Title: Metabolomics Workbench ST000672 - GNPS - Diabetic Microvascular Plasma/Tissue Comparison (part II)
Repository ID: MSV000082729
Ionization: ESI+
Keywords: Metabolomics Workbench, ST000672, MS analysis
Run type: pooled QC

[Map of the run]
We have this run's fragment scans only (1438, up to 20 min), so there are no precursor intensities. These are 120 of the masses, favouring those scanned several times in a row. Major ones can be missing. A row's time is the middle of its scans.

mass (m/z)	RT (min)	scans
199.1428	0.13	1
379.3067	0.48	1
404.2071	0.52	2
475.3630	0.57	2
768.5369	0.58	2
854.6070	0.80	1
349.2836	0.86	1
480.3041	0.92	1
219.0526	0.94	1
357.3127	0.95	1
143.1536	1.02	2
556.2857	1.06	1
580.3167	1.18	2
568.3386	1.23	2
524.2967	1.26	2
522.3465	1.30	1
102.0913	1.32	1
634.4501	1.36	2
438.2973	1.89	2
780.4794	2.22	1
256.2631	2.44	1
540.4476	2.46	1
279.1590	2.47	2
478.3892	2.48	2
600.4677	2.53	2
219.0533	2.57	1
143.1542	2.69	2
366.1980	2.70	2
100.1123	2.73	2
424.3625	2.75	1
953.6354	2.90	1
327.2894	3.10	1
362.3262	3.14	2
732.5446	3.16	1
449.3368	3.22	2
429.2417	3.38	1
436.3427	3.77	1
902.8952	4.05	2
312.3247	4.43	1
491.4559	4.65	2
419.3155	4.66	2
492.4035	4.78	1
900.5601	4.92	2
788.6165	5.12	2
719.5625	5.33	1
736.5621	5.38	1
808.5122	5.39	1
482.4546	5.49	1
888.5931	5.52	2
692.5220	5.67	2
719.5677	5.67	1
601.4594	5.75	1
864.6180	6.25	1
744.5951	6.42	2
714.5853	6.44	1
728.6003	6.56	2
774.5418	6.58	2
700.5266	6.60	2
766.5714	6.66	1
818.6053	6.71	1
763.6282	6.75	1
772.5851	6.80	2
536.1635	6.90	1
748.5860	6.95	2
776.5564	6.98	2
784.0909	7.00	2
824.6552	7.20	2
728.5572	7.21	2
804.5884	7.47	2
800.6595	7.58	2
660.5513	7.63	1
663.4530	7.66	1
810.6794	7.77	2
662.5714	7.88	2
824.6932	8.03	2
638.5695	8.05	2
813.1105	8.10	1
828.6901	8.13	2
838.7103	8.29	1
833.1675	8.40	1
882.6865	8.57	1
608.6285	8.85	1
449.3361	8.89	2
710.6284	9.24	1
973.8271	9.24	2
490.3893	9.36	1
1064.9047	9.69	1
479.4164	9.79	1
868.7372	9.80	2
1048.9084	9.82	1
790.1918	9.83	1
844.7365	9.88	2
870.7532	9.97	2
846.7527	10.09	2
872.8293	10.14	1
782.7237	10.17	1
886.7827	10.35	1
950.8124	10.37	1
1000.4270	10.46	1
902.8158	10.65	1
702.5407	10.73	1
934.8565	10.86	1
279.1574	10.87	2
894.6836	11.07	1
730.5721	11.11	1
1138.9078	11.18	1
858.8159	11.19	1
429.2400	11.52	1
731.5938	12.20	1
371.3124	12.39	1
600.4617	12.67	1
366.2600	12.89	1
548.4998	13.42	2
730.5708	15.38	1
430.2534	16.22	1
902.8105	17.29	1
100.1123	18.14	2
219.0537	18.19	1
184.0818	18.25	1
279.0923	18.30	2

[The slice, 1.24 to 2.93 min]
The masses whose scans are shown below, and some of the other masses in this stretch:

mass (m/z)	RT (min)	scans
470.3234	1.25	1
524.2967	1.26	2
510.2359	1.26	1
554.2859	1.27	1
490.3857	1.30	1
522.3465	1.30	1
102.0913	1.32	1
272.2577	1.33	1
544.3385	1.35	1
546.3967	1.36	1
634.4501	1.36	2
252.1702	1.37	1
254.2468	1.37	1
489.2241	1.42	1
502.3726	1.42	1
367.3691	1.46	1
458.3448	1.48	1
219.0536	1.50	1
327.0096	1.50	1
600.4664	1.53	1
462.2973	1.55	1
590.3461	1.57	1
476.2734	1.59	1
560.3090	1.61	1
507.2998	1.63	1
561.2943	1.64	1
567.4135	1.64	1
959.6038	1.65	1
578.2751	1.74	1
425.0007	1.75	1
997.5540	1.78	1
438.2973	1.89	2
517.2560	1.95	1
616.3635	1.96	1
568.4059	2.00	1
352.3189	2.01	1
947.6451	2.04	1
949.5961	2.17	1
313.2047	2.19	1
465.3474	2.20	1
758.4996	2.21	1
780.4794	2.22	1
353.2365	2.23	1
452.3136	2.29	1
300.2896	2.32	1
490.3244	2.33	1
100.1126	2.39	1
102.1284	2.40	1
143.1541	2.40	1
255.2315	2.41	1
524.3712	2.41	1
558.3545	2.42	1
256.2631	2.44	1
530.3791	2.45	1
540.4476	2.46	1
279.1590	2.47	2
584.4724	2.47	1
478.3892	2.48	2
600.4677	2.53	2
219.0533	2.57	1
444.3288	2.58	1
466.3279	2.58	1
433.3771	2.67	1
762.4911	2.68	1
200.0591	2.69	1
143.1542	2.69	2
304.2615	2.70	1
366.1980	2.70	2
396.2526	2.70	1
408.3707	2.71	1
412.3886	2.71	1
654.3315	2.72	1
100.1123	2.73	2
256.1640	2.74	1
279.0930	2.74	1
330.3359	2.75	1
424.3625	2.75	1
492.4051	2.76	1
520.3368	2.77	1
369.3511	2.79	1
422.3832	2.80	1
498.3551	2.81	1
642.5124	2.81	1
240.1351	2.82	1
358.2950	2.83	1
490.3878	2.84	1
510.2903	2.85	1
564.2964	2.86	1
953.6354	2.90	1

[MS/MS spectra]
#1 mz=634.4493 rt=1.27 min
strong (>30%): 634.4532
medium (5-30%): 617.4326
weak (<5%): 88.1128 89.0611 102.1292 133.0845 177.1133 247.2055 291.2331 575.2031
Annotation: Tentative composition C33H64NO10+. This scan alone may not settle the call.

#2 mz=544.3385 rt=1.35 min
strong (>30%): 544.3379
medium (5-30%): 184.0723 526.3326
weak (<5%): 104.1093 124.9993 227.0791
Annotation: Likely formula C28H50NO7P ([M+H]+, ion C28H51NO7P+). Class: Glycerophospholipids.
Annotated peaks: 544.3379 = C28H51NO7P+ (precursor) | 526.3326 = C28H49NO6P+ loss of H2O | 184.0723 = C5H15NO4P+ | 124.9993 = C2H6O4P+

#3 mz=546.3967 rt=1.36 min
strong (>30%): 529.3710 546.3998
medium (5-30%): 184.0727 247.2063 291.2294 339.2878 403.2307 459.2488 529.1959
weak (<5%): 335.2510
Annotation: Tentative composition C29H56NO8+. This scan alone may not settle the call.
Annotated peaks: 546.3998 = C29H56NO8+ (precursor) | 529.3710 = C29H53O8+ loss of NH3 | 403.2307 = C20H35O8+ | 339.2878 = C21H39O3+ | 247.2063 = C17H27O+
Ranked candidates for C29H52O8 [M+NH4]+: CCCCCCCCCc1ccc(OCCOCCOCCOCCOCCOCCOCCO)cc1, p=13% | CCCCCCC(C)(C)c1ccc(OCCOCCOCCOCCOCCOCCOCCO)cc1, p=3% | other, p=84%

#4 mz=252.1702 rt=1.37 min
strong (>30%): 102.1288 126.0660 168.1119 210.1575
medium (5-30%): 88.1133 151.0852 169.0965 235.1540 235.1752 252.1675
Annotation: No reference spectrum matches. Formula: undetermined. Low-mass fragments fit 102.1288 C6H16N+, 88.1133 C5H14N+.

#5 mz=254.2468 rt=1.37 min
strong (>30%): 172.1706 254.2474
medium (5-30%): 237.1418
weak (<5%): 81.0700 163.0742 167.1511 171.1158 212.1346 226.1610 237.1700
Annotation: Tentative composition C16H32NO+.
Annotated peaks: 254.2474 = C16H32NO+ (precursor) | 172.1706 = C10H22NO+ loss of C6H10 | 81.0700 = C6H9+
Ranked candidates for C16H31NO [M+H]+: N-cyclohexyldecanamide, CCCCCCCCCC(=O)NC1CCCCC1, p=10% | other, p=90%

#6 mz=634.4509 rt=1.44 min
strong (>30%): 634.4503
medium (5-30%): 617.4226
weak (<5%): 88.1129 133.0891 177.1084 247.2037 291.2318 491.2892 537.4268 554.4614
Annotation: Tentatively Nonoxynol-9, CCCCCCCCCc1ccc(OCCOCCOCCOCCOCCOCCOCCOCCOCCO)cc1 (C33H60O10, [M+NH4]+). Class: Phenol ethers.
Annotated peaks: 634.4503 = C33H64NO10+ (precursor) | 617.4226 = C33H61O10+ loss of NH3 | 491.2892 = C24H43O10+ | 291.2318 = C19H31O2+
Ranked candidates for C33H60O10 [M+NH4]+: Nonoxynol-9, CCCCCCCCCc1ccc(OCCOCCOCCOCCOCCOCCOCCOCCOCCO)cc1, p=64% | CCC(C)CCC(CC)c1ccc(OCCOCCOCCOCCOCCOCCOCCOCCOCCO)cc1, p=7% | CCC(C)CC(C)(CC)c1ccc(OCCOCCOCCOCCOCCOCCOCCOCCOCCO)cc1, p=6% | CCCCCCC(C)(C)c1ccc(OCCOCCOCCOCCOCCOCCOCCOCCOCCO)cc1, p=4% | other, p=19%

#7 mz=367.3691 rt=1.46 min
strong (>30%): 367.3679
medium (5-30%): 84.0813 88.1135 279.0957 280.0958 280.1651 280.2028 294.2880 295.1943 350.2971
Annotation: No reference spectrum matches. Formula: undetermined. Low-mass fragments fit 84.0813 C5H10N+. Commonly read as 84.0813 (lysine or pipecolate immonium), though other structures fit.

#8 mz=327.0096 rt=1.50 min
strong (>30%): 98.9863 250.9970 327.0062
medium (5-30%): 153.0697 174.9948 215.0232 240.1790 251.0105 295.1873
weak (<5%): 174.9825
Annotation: Tentative composition C9H19Cl3O4P+. This scan alone may not settle the call.

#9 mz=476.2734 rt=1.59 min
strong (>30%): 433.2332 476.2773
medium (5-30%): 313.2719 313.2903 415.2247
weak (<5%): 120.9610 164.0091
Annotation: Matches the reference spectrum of LPE 16:0: C21H44NO7P, ion [M+Na]+. Belongs to lysophosphatidylethanolamine.
Annotated peaks: 476.2773 = C21H44NNaO7P+ (precursor) | 433.2332 = C19H39NaO7P+ loss of C2H5N | 415.2247 = C19H37NaO6P+ loss of C2H7NO | 164.0091 = C2H8NNaO4P+

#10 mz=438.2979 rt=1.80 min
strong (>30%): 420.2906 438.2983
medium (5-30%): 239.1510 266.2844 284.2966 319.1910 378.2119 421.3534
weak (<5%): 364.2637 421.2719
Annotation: Probably LPE O-16:1, C21H44NO6P, as [M+H]+.
Annotated peaks: 438.2983 = C21H45NO6P+ (precursor) | 421.2719 = C21H42O6P+ loss of NH3 | 420.2906 = C21H43NO5P+ loss of H2O | 364.2637 = C18H39NO4P+ loss of C3H6O2 | 284.2966 = C18H38NO+ | 266.2844 = C18H36N+

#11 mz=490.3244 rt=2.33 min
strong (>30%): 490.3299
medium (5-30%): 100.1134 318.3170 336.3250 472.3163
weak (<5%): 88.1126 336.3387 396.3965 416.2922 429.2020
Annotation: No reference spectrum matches. Formula: undetermined. Mass differences fit H2O to 472.3163. Low-mass fragments fit 88.1126 C5H14N+.

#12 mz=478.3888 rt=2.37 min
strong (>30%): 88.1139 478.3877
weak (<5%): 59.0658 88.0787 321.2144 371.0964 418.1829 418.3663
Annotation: Tentative composition C29H52NO4+. This scan alone may not settle the call.

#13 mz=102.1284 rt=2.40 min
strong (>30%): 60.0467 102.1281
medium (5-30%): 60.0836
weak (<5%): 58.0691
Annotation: Tentative composition C6H16N+.

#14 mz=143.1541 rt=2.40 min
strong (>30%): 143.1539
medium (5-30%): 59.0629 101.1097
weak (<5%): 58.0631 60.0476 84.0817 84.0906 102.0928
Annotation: Tentative composition C8H19N2+. This ion alone may not settle the call.

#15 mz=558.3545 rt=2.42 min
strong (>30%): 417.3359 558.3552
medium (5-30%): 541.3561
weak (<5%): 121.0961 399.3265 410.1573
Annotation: [M+H]+ of LPE 24:4, C29H52NO7P (rule-based lipid annotation).
Annotated peaks: 558.3552 = C29H53NO7P+ (precursor) | 417.3359 = C27H45O3+

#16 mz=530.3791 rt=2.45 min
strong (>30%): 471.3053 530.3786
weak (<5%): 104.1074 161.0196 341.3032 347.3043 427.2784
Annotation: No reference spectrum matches. Candidate ion formulas, none certain: C27H52N3O7+, score 0.09. Mass differences fit C3H9N to 471.3053. Low-mass fragments fit 104.1074 C5H14NO+.

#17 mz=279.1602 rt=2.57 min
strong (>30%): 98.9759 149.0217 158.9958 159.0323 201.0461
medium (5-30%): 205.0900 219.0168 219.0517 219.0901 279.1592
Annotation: Probably not a sample metabolite as such: calcium adduct ion, CaC10H27N2O4+.

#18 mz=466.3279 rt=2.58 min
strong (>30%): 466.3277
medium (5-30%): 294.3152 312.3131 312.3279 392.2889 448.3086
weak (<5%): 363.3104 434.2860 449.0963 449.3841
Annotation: A weak lead: LPE O-18:1, C23H48NO6P, [M+H]+.

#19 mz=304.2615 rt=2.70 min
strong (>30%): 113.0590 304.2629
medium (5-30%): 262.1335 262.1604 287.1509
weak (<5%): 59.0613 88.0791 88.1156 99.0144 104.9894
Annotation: Ion formula C18H35NNaO+; adduct and structure open. This ion alone may not settle the call.

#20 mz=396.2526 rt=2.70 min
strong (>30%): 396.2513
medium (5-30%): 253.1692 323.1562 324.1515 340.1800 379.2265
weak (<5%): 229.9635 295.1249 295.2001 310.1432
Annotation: Tentative composition C25H34NO3+. This scan alone may not settle the call.

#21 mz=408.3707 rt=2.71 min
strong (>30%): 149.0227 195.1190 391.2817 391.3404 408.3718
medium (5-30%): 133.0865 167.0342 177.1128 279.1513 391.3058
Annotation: Ion formula C22H50NO5+; adduct and structure open.

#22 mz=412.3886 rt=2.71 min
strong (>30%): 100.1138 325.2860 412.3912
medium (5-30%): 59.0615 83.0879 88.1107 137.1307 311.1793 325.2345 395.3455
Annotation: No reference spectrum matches. Formula: undetermined. Low-mass fragments fit 59.0615 C2H7N2+.

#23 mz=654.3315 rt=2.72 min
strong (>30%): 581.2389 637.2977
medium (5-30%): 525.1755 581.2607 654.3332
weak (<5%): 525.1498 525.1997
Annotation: Tentative composition C33H54NO8P2+. This scan alone may not settle the call.

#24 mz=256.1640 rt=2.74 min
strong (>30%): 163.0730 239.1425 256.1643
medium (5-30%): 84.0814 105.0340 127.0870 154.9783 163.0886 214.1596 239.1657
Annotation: Tentative composition C12H22N3O3+. This scan alone may not settle the call.

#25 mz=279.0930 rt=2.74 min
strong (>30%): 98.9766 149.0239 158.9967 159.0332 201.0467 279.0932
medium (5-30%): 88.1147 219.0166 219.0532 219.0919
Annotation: Ion formula C18H16OP+; adduct and structure open. Much of the strong signal is not assigned to this ion.

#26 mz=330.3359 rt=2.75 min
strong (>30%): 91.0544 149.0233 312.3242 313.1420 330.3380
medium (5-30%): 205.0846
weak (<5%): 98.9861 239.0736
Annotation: Tentative composition C20H44NO2+. Much of the strong signal is not assigned to this ion.

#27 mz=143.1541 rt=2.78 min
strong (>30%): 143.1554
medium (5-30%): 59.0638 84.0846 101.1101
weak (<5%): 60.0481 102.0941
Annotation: Tentative composition C8H19N2+. This scan alone may not settle the call.

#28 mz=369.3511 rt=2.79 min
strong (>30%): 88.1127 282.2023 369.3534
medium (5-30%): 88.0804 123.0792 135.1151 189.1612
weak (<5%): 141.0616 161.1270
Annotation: Ion formula C27H45+; adduct and structure open. This scan alone may not settle the call.

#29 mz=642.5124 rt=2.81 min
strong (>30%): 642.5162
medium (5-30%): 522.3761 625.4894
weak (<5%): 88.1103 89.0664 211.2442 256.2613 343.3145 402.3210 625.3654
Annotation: [M+NH4]+ of C33H68O10; a weak lead is CCCCCCCCCCCCCCCOCCOCCOCCOCCOCCOCCOCCOCCOCCO or something close to it. Class: Organooxygen compounds. This scan alone may not settle the call.
Annotated peaks: 642.5162 = C33H72NO10+ (precursor) | 625.4894 = C33H69O10+ loss of NH3

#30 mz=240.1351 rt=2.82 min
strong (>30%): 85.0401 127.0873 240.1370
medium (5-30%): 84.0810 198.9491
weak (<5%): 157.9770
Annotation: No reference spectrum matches. Formula: undetermined. Low-mass fragments fit 127.0873 C6H11N2O+, 85.0401 C3H5N2O+, 84.0810 C5H10N+. Commonly read as 84.0810 (lysine or pipecolate immonium), though other structures fit.

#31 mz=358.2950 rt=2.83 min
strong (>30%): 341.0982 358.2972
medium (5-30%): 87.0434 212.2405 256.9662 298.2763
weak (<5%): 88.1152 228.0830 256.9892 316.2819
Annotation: Tentative composition C20H40NO4+.

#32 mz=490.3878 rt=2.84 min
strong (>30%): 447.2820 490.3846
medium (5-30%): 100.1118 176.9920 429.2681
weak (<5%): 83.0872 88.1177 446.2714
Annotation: Tentative composition C30H52NO4+. This scan alone may not settle the call.

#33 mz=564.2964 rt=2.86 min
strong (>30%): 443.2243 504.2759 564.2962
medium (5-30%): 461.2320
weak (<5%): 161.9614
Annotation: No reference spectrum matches. Candidate ion formulas, none certain: C28H47NNaO7S+, score 0.08. Mass differences fit C2H4O2 to 504.2759.

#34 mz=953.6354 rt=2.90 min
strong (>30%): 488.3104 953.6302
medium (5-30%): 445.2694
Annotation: Probably LPE O-18:1, C23H48NO6P, as [2M+Na]+. This ion alone may not settle the call.

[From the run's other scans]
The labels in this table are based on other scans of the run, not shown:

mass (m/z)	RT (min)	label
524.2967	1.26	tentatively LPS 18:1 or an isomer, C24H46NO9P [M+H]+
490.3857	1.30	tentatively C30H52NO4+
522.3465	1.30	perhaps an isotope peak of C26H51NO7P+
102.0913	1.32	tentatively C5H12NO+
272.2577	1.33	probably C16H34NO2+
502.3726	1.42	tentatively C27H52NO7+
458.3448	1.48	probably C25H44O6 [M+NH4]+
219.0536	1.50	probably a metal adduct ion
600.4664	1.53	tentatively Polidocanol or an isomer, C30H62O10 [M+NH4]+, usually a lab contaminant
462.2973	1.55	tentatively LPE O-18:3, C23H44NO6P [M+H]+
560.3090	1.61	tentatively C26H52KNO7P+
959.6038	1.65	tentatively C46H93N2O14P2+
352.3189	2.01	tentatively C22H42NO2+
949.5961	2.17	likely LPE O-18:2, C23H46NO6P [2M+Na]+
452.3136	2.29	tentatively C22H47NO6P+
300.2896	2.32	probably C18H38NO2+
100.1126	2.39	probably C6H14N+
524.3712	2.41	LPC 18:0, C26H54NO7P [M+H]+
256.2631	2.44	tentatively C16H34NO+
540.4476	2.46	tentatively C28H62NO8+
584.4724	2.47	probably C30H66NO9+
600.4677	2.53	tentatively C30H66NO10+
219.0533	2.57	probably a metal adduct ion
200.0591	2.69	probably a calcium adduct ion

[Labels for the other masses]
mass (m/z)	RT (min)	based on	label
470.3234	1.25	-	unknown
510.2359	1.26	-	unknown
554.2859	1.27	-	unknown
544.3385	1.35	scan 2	probably C28H50NO7P [M+H]+
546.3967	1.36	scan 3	tentatively C29H56NO8+
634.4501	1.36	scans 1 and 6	tentatively Nonoxynol-9, C33H60O10 [M+NH4]+, usually a lab contaminant
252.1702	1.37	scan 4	unknown
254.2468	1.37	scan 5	tentatively C16H32NO+
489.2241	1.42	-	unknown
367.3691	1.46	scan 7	unknown
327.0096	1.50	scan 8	tentatively C9H19Cl3O4P+
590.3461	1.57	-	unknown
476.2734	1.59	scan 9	putatively LPE 16:0, C21H44NO7P [M+Na]+
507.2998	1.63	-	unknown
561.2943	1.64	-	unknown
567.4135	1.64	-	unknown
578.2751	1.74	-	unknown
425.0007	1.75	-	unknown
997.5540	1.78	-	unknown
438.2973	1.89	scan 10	likely LPE O-16:1, C21H44NO6P [M+H]+
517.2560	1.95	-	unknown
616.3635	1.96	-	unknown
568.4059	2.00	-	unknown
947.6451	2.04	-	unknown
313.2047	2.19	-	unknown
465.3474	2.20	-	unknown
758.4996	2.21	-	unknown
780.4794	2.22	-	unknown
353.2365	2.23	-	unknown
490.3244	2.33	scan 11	unknown
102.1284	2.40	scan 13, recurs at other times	tentatively C6H16N+ (perhaps background, or a peak's tail)
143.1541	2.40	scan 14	tentatively C8H19N2+
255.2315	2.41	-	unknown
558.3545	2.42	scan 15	LPE 24:4, C29H52NO7P [M+H]+
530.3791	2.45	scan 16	unknown
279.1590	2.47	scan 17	probably a calcium adduct ion
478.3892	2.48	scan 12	tentatively C29H52NO4+
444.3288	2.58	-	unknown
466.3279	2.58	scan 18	tentatively LPE O-18:1, C23H48NO6P [M+H]+
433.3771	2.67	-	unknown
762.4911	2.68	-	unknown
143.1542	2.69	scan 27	tentatively C8H19N2+
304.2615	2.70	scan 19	probably C18H35NNaO+
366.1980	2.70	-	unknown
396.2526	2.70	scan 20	tentatively C25H34NO3+
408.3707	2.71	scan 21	probably C22H50NO5+
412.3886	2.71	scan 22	unknown
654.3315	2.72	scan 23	tentatively C33H54NO8P2+
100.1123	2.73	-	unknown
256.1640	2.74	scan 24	tentatively C12H22N3O3+
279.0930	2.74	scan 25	probably C18H16OP+ (the spectrum may be mixed)
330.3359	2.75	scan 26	tentatively C20H44NO2+ (the spectrum may be mixed)
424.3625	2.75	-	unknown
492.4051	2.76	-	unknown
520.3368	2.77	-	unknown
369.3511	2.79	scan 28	probably C27H45+
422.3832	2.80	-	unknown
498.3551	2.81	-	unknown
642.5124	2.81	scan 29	tentatively CCCCCCCCCCCCCCCOCCOCCOCCOCCOCCOCCOCCOCCOCCO or an isomer, C33H68O10 [M+NH4]+, usually a lab contaminant
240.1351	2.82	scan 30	unknown
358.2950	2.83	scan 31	tentatively C20H40NO4+
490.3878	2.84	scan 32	tentatively C30H52NO4+
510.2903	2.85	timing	probably [M+2Na-H]+ of the molecule that gives 953.6354 (likely LPE O-18:1)
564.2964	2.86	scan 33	unknown
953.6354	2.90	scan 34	likely LPE O-18:1, C23H48NO6P [2M+Na]+

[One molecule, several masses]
- At 2.90 min, 2 masses probably come from one molecule, likely LPE O-18:1 (C23H48NO6P): 953.6354 [2M+Na]+ and 510.2903 [M+2Na-H]+.